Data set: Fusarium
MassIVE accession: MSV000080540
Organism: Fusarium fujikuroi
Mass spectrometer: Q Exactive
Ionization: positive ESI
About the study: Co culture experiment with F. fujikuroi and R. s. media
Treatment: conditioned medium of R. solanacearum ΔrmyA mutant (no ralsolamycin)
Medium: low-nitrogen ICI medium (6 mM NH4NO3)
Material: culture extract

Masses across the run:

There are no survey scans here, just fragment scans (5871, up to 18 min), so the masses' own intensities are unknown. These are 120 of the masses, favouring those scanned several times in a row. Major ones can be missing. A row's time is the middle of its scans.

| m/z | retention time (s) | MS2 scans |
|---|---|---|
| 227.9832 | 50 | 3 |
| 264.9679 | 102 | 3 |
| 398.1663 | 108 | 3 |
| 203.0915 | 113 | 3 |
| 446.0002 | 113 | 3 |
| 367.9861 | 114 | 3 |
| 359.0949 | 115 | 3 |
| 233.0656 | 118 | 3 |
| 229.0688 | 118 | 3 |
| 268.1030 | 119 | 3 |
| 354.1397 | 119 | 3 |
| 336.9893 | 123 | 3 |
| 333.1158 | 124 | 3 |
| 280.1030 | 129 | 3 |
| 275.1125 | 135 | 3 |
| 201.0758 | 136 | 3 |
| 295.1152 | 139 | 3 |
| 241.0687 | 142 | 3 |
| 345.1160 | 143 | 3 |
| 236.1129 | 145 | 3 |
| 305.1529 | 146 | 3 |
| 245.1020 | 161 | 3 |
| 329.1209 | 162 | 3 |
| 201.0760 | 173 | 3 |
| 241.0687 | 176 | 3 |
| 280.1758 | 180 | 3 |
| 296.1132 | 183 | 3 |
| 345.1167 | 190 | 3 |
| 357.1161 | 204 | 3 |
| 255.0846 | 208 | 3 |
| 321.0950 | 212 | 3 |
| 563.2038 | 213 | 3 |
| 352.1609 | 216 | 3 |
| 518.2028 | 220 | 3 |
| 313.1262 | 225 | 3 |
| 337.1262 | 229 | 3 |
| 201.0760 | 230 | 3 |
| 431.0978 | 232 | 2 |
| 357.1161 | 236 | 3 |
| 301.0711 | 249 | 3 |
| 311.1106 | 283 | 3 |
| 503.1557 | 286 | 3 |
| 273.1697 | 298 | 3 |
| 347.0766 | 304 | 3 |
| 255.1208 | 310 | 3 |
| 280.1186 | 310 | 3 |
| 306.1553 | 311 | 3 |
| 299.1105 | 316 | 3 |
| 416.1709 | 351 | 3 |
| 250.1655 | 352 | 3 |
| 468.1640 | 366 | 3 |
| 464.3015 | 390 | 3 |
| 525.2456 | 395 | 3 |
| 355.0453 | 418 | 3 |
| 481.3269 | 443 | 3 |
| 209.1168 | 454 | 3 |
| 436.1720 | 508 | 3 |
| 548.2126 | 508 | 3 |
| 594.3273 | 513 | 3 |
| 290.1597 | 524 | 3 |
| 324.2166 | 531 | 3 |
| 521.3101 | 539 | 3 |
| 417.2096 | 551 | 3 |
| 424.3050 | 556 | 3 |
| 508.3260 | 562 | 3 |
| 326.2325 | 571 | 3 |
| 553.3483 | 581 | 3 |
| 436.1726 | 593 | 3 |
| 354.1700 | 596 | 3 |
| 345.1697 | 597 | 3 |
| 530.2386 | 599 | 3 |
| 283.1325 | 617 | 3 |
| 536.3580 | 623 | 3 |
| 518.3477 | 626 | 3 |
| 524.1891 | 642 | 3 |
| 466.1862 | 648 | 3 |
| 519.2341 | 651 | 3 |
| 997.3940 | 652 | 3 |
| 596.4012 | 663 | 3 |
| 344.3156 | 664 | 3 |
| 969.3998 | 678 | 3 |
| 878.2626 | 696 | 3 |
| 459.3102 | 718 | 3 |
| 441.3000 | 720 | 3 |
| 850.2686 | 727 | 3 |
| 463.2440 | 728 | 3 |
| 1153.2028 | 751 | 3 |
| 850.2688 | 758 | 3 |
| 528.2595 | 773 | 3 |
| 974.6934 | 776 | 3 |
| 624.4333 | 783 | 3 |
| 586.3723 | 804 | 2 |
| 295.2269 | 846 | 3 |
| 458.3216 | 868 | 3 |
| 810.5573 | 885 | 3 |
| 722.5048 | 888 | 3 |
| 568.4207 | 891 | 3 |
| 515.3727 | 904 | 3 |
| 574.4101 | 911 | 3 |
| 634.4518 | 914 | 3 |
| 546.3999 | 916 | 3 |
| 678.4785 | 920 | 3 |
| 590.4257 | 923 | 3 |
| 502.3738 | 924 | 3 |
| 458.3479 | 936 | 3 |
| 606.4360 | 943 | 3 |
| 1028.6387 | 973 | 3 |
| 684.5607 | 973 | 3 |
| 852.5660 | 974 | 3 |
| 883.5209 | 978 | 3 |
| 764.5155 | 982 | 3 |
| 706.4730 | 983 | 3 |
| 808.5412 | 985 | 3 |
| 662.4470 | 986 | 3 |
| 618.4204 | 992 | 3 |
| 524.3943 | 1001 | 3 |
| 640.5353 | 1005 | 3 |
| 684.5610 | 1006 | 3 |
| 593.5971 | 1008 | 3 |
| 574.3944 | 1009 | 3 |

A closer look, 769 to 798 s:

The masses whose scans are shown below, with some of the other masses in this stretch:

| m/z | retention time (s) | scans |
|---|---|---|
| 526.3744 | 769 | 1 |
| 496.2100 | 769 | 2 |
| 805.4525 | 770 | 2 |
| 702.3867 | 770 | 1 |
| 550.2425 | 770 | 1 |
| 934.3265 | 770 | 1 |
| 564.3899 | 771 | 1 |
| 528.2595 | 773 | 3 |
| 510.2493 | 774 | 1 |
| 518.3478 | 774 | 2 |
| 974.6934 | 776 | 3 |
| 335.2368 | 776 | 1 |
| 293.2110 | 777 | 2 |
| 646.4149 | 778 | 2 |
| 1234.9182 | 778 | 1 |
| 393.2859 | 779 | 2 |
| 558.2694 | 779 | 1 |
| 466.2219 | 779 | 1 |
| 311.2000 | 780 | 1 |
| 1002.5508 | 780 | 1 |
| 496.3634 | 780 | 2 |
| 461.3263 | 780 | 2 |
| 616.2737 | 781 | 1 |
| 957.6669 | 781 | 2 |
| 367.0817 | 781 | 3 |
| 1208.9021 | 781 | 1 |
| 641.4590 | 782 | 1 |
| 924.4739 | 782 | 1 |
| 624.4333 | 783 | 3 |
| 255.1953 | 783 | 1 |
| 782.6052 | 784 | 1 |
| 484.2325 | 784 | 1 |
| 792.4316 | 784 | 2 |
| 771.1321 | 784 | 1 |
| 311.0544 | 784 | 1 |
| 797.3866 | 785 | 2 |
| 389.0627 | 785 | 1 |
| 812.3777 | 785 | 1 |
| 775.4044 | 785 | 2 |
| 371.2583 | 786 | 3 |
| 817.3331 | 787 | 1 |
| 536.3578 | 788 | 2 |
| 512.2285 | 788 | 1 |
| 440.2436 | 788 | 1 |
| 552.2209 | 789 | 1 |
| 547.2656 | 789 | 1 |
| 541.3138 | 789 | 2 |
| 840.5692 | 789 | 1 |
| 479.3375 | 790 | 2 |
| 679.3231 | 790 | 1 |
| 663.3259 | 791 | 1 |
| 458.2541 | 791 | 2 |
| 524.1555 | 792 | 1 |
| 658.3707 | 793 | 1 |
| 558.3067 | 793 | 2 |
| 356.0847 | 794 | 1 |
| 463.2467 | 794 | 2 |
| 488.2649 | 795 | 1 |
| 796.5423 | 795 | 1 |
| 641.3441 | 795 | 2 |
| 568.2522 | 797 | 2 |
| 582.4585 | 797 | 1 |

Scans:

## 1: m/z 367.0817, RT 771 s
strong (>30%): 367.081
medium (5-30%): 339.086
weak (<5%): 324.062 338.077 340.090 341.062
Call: Best ion formula, uncertain: C20H15O7+. Confidence 0.61.
Candidates for C20H14O7 [M+H]+, with the chance of each: 6,8-O-Dimethylversicolorin A, COc1cc(OC)c2c(c1)C(=O)c1cc3c(c(O)c1C2=O)C1C=COC1O3, p=0.23; 6-deoxybikaverin, COC1=CC(=O)c2c(cc3oc4cc(OC)cc(C)c4c(=O)c3c2O)C1=O, p=0.06; other, p=0.71
Peak assignments: 339.086 = C19H15O6+ (loss of CO); 367.081 = C20H15O7+ (precursor)

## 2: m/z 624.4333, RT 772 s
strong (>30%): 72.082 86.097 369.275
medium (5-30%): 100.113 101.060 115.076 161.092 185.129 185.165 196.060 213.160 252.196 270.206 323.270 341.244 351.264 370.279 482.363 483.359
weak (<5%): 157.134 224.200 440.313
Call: Best ion formula, uncertain: C32H58N5O7+. This scan alone may not settle the call. Confidence 0.70.
Peak assignments: 72.082 = C4H10N+; 86.097 = C5H12N+; 100.113 = C6H14N+; 101.060 = C5H9O2+; 115.076 = C6H11O2+; 157.134 = C8H17N2O+; 161.092 = C6H13N2O3+; 185.129 = C9H17N2O2+; 185.165 = C10H21N2O+; 196.060 = C9H10NO4+; 213.160 = C11H21N2O2+; 252.196 = C15H26NO2+; 323.270 = C19H35N2O2+; 341.244 = C18H33N2O4+; 440.313 = C23H42N3O5+; 483.359 = C30H47N2O3+

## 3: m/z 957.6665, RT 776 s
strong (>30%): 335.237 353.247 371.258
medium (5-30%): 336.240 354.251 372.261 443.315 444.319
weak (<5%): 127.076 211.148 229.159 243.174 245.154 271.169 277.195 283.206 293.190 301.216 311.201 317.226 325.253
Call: The ion is C56H93O12+. Confidence 0.99. Class: Steroids and steroid derivatives.
Peak assignments: 229.159 = C16H21O+; 317.226 = C24H29+; 335.237 = C24H31O+; 353.247 = C24H33O2+; 371.258 = C24H35O3+; 443.315 = C28H43O4+

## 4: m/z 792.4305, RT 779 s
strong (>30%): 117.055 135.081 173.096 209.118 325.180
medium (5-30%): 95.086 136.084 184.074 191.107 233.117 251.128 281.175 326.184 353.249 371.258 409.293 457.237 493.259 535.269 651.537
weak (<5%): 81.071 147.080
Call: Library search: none. Formula: undetermined. By mass alone: 135.081 C9H11O+, 117.055 C5H9O3+, 95.086 C7H11+.

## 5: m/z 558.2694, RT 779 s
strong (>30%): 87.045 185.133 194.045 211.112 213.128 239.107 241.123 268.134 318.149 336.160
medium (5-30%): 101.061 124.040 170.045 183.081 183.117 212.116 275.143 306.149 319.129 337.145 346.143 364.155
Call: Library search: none. Ranked ion formulas (unconfirmed): C30H40NO9+ 0.77. If C30H40NO9+: peaks explained: 364.155 C22H22NO4+, 337.145 C21H21O4+, 336.160 C21H22NO3+, 318.149 C21H20NO2+, 306.149 C20H20NO2+, 268.134 C17H18NO2+, 241.123 C16H17O2+, 239.107 C16H15O2+, 213.128 C15H17O+, 211.112 C15H15O+, 194.045 C9H8NO4+, 185.133 C14H17+, 183.117 C14H15+, 183.081 C13H11O+, 170.045 C7H8NO4+, 101.061 C5H9O2+, 87.045 C4H7O2+.

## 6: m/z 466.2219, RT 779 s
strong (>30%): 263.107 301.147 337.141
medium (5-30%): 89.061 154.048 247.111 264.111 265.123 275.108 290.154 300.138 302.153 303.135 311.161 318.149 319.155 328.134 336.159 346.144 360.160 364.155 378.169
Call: Best ion formula, uncertain: C27H32NO6+. Another ion of the same compound would help confirm this. Confidence 0.72.
Peak assignments: 263.107 = C18H15O2+; 265.123 = C18H17O2+; 275.108 = C19H15O2+; 290.154 = C20H20NO+; 300.138 = C21H18NO+; 301.147 = C21H19NO+•; 302.153 = C18H22O4+•; 318.149 = C21H20NO2+; 336.159 = C21H22NO3+; 346.144 = C22H20NO3+; 360.160 = C23H22NO3+; 364.155 = C22H22NO4+

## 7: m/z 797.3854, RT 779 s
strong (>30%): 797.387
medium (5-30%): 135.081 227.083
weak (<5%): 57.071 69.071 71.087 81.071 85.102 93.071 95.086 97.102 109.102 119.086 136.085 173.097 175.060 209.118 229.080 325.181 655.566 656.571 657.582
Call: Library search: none. Formula: undetermined. By mass alone: 135.081 C9H11O+, 119.086 C9H11+, 109.102 C8H13+, 97.102 C7H13+, 95.086 C7H11+, 93.071 C7H9+, 85.102 C6H13+, 81.071 C6H9+.

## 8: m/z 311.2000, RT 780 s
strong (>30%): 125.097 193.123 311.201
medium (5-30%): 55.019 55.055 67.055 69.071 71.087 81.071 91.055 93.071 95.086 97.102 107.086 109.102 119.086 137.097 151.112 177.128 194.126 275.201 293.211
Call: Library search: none. Ranked ion formulas (unconfirmed): C21H27O2+ 0.66. The first would be C21H26O2 as [M+H]+. If C21H27O2+: assigned product ions: 193.123 C12H17O2+, 177.128 C12H17O+, 151.112 C10H15O+, 137.097 C9H13O+, 125.097 C8H13O+, 119.086 C9H11+, 109.102 C8H13+, 107.086 C8H11+, 97.102 C7H13+, 95.086 C7H11+, 93.071 C7H9+, 91.055 C7H7+, 81.071 C6H9+, 71.087 C5H11+, 69.071 C5H9+, 67.055 C5H7+, 55.055 C4H7+, 55.019 C3H3O+.

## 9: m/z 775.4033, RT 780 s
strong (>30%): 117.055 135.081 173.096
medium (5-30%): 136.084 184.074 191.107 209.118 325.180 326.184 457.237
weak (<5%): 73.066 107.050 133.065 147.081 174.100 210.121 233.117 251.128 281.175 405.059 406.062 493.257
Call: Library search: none. Formula: undetermined. By mass alone: 135.081 C9H11O+, 117.055 C5H9O3+.

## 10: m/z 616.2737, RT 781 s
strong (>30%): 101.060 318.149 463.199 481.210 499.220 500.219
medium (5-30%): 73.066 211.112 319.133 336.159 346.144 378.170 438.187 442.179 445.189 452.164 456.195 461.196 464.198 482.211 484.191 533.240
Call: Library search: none. Formula: undetermined. By mass alone: 101.060 C5H9O2+, 73.066 C4H9O+.

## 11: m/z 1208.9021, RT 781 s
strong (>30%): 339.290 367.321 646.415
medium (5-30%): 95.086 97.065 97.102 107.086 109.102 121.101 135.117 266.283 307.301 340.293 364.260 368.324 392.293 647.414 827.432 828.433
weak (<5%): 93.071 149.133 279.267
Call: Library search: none. Formula: undetermined. By mass alone: 135.117 C10H15+, 121.101 C9H13+, 109.102 C8H13+, 107.086 C8H11+, 97.102 C7H13+, 97.065 C6H9O+, 95.086 C7H11+.

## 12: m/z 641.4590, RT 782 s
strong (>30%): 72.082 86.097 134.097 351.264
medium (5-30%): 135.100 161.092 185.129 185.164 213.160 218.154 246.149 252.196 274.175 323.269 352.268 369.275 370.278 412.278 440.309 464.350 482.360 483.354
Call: Ion C32H61N6O7+, likely [M+NH4]+ of C32H57N5O7; structure open. Confidence 0.92. Class: Peptidomimetics.
Candidates for C32H57N5O7 [M+NH4]+, with the chance of each: emericellamide F, CCCCCCCCC(C)C1CC(=O)NCC(=O)NC(C(C)C)C(=O)NC(CC(C)C)C(=O)NC(C)C(=O)NC(C)C(=O)O1, p=0.07; emericellamide E, CCCCCCCCCC1OC(=O)C(C)NC(=O)C(C)NC(=O)C(CC(C)C)NC(=O)C(C(C)C)NC(=O)CNC(=O)C1C, p=0.03; other, p=0.90
Peak assignments: 72.082 = C4H10N+; 86.097 = C5H12N+; 134.097 = C9H12N+; 161.092 = C6H13N2O3+; 185.129 = C9H17N2O2+; 213.160 = C11H21N2O2+; 218.154 = C14H20NO+; 246.149 = C15H20NO2+; 252.196 = C13H24N4O+•; 323.269 = C17H33N5O+•; 412.278 = C16H38N5O7+; 440.309 = C18H42N5O7+; 464.350 = C26H46N3O4+; 482.360 = C26H48N3O5+

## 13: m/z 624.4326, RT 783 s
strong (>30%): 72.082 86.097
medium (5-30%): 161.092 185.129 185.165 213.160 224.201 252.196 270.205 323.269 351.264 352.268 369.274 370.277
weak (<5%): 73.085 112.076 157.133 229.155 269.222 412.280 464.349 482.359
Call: Appears at about the same time as scan 12, and the two masses fit one molecule, C32H57N5O7, as [M+NH4]+ there and [M+H]+ here. The ion is then C32H58N5O7+.
Peak assignments: 72.082 = C4H10N+; 86.097 = C5H12N+; 157.133 = C8H17N2O+; 161.092 = C6H13N2O3+; 185.129 = C9H17N2O2+; 185.165 = C10H21N2O+; 213.160 = C11H21N2O2+; 224.201 = C14H26NO+; 229.155 = C11H21N2O3+; 323.269 = C17H33N5O+•; 369.274 = C18H35N5O3+•

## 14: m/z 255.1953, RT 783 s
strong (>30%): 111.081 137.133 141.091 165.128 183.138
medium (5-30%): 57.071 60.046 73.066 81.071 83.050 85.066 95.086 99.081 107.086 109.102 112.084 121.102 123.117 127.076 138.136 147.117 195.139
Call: The ion is C15H27O3+. Confidence 1.00.
Peak assignments: 57.071 = C4H9+; 73.066 = C4H9O+; 81.071 = C6H9+; 83.050 = C5H7O+; 85.066 = C5H9O+; 95.086 = C7H11+; 99.081 = C6H11O+; 107.086 = C8H11+; 109.102 = C8H13+; 111.081 = C7H11O+; 121.102 = C9H13+; 123.117 = C9H15+; 127.076 = C7H11O2+; 137.133 = C10H17+; 141.091 = C8H13O2+; 165.128 = C11H17O+ (loss of C4H10O2); 183.138 = C11H19O2+ (loss of C4H8O); 195.139 = C12H19O2+ (loss of C3H8O)

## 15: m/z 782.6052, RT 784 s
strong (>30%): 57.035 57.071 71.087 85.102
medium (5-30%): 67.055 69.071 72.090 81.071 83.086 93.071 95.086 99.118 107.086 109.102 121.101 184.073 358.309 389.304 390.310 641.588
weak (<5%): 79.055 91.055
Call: Best ion formula, uncertain: C45H85NO7P+. Confidence 0.78.
Peak assignments: 57.035 = C3H5O+; 57.071 = C4H9+; 67.055 = C5H7+; 69.071 = C5H9+; 71.087 = C5H11+; 79.055 = C6H7+; 81.071 = C6H9+; 83.086 = C6H11+; 85.102 = C6H13+; 91.055 = C7H7+; 93.071 = C7H9+; 95.086 = C7H11+; 99.118 = C7H15+; 107.086 = C8H11+; 109.102 = C8H13+; 121.101 = C9H13+; 184.073 = C5H15NO4P+; 641.588 = C43H77O3+

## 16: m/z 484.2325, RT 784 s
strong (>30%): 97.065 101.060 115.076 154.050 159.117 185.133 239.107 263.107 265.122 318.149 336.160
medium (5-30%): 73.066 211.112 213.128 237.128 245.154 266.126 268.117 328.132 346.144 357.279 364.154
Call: Best ion formula, uncertain: C27H34NO7+. Confidence 0.77.
Peak assignments: 73.066 = C4H9O+; 97.065 = C6H9O+; 101.060 = C5H9O2+; 115.076 = C6H11O2+; 154.050 = C7H8NO3+; 159.117 = C12H15+; 185.133 = C14H17+; 211.112 = C15H15O+; 213.128 = C15H17O+; 237.128 = C17H17O+; 239.107 = C16H15O2+; 245.154 = C16H21O2+; 263.107 = C18H15O2+; 265.122 = C18H17O2+; 318.149 = C21H20NO2+; 328.132 = C19H20O5+•; 336.160 = C21H22NO3+; 346.144 = C19H22O6+•; 364.154 = C19H24O7+•

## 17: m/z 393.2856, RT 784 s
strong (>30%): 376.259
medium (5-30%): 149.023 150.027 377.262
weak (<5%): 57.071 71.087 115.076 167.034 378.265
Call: Best ion formula, uncertain: C21H37N4O3+. Confidence 0.64.
Candidates for C21H33N3O3 [M+NH4]+, with the chance of each: CC(C)(C)C(=O)Nc1cc(NC(=O)C(C)(C)C)cc(NC(=O)C(C)(C)C)c1, p=0.25; other, p=0.75
Peak assignments: 71.087 = C5H11+; 149.023 = C8H5O3+; 376.259 = C21H34N3O3+ (loss of NH3)

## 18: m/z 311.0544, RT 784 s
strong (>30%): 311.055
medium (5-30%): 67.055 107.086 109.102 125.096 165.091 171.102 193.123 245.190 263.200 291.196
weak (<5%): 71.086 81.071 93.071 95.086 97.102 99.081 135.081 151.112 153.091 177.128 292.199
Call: Best ion formula, uncertain: C17H11O6+. Another ion of the same compound would help confirm this.

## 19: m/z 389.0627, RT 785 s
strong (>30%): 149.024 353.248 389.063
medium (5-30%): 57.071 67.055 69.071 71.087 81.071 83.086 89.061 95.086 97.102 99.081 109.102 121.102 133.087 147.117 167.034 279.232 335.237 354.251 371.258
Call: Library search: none. Formula: undetermined. By mass alone: 147.117 C11H15+, 133.087 C6H13O3+, 121.102 C9H13+, 109.102 C8H13+, 99.081 C6H11O+, 97.102 C7H13+, 95.086 C7H11+, 89.061 C4H9O2+, 83.086 C6H11+, 81.071 C6H9+, 69.071 C5H9+. Possible markers: 89.061 (polyethylene glycol unit).

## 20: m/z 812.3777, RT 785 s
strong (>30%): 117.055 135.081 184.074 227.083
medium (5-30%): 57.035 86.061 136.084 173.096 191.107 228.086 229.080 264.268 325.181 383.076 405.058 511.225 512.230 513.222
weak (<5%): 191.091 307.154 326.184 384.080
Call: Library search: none. Formula: undetermined. By mass alone: 135.081 C9H11O+, 117.055 C5H9O3+, 86.061 C4H8NO+.

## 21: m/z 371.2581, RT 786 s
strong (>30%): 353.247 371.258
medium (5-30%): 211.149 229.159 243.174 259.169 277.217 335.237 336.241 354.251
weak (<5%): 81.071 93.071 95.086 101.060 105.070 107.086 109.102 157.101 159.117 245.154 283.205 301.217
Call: The ion is C24H35O3+. Confidence 1.00. Class: Steroids and steroid derivatives. May be an in-source fragment.
Peak assignments: 81.071 = C6H9+; 93.071 = C7H9+; 95.086 = C7H11+; 101.060 = C5H9O2+; 105.070 = C8H9+; 107.086 = C8H11+; 109.102 = C8H13+; 157.101 = C12H13+; 159.117 = C12H15+; 211.149 = C16H19+; 229.159 = C16H21O+; 243.174 = C17H23O+; 245.154 = C16H21O2+; 277.217 = C18H29O2+ (loss of C6H6O); 301.217 = C20H29O2+ (loss of C4H6O); 335.237 = C24H31O+ (loss of 2 H2O); 353.247 = C24H33O2+ (loss of H2O); 371.258 = C24H35O3+ (precursor)

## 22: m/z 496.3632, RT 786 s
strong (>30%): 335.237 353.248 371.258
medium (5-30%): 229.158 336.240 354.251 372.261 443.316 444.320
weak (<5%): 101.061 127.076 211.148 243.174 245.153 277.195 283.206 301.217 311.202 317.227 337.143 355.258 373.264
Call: The ion is C28H50NO6+. Another ion of the same compound would help confirm this. Some main peaks are unassigned, so the spectrum may be mixed.

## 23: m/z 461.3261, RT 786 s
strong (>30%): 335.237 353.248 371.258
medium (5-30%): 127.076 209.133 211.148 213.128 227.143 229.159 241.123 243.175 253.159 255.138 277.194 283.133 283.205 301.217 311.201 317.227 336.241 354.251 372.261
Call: The ion is C28H45O5+. Some main peaks are unassigned, so the spectrum may be mixed.

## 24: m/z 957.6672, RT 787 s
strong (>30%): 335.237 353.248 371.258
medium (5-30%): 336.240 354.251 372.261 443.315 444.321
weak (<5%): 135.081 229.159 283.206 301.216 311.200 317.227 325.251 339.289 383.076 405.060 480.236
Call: The ion is C56H93O12+. Confidence 0.99.
Peak assignments: 229.159 = C16H21O+; 335.237 = C24H31O+; 353.248 = C24H33O2+; 371.258 = C24H35O3+; 443.315 = C28H43O4+

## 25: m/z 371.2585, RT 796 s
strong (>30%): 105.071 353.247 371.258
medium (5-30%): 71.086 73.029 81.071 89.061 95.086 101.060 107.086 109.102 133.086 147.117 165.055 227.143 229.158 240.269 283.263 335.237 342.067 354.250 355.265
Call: The ion is C24H35O3+. May be an in-source fragment. Confidence 0.99.
Peak assignments: 71.086 = C5H11+; 73.029 = C3H5O2+; 81.071 = C6H9+; 95.086 = C7H11+; 101.060 = C5H9O2+; 105.071 = C8H9+; 107.086 = C8H11+; 109.102 = C8H13+; 147.117 = C11H15+; 165.055 = C9H9O3+; 335.237 = C24H31O+ (loss of 2 H2O); 371.258 = C24H35O3+ (precursor)

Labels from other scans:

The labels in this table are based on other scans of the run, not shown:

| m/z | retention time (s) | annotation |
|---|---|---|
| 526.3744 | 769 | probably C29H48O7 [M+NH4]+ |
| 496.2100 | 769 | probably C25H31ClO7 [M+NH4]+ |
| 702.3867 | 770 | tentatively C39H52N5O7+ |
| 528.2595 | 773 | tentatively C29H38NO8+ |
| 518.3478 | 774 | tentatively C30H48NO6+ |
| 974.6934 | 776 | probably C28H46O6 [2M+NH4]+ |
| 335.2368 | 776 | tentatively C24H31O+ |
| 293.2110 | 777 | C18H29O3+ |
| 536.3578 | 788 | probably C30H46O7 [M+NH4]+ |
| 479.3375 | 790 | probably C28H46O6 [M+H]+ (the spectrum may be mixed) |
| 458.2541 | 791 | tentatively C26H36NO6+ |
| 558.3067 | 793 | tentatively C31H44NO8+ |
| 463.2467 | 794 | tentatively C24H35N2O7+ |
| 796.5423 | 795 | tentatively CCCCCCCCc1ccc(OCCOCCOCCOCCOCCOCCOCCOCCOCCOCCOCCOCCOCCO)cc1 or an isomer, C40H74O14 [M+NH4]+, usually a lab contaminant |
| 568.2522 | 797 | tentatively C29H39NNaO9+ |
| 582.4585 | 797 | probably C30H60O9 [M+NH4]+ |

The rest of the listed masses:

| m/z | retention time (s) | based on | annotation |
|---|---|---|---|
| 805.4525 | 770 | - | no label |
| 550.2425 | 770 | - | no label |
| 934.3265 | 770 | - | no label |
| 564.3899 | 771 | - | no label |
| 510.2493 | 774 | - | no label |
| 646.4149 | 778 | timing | probably [M+Na]+ of the molecule that gives 641.4590 (C32H57N5O7) |
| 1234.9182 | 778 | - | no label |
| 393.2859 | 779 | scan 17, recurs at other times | tentatively C21H37N4O3+ (perhaps background, or a peak's tail) |
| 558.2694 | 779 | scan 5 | no label |
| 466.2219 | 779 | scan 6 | tentatively C27H32NO6+ |
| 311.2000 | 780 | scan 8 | no label |
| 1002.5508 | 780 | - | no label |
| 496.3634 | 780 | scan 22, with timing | probably [M+NH4]+ of the molecule that gives 974.6934 (C28H46O6) |
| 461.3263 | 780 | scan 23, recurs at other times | probably C28H45O5+ (the spectrum may be mixed) (perhaps background, or a peak's tail) |
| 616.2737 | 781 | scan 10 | no label |
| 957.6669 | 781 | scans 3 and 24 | C56H93O12+ |
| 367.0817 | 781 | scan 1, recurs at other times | tentatively C20H15O7+ (perhaps background, or a peak's tail) |
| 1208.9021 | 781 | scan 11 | no label |
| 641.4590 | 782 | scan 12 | probably C32H57N5O7 [M+NH4]+ |
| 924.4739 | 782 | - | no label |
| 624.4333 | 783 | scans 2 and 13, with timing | probably [M+H]+ of the molecule that gives 641.4590 (C32H57N5O7) |
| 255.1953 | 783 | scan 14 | C15H27O3+ |
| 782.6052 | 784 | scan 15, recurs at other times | tentatively C45H85NO7P+ (perhaps background, or a peak's tail) |
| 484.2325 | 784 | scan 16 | tentatively C27H34NO7+ |
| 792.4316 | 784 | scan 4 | no label |
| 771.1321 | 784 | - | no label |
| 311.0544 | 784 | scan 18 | tentatively C17H11O6+ |
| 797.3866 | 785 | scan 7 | no label |
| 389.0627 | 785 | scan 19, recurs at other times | no label (perhaps background, or a peak's tail) |
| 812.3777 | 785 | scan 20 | no label |
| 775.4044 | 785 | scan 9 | no label |
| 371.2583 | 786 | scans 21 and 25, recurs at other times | C24H35O3+ (perhaps background, or a peak's tail) |
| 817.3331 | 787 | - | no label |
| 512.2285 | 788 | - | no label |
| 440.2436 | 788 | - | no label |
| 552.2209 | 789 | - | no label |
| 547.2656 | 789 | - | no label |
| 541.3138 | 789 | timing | probably [M+Na]+ of the molecule that gives 536.3578 (C30H46O7) |
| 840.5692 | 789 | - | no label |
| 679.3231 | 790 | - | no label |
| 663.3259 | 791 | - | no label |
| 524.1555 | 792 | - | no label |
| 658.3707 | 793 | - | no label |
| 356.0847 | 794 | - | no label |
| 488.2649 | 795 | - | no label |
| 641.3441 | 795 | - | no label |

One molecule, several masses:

- At 776 s, 2 masses probably come from one molecule, C28H46O6: 974.6934 [2M+NH4]+ and 496.3634 [M+NH4]+.
- At 782 s, 3 masses probably come from one molecule, C32H57N5O7: 641.4590 [M+NH4]+, 624.4333 [M+H]+ and 646.4149 [M+Na]+.
- At 788 s, 2 masses probably come from one molecule, C30H46O7: 536.3578 [M+NH4]+ and 541.3138 [M+Na]+.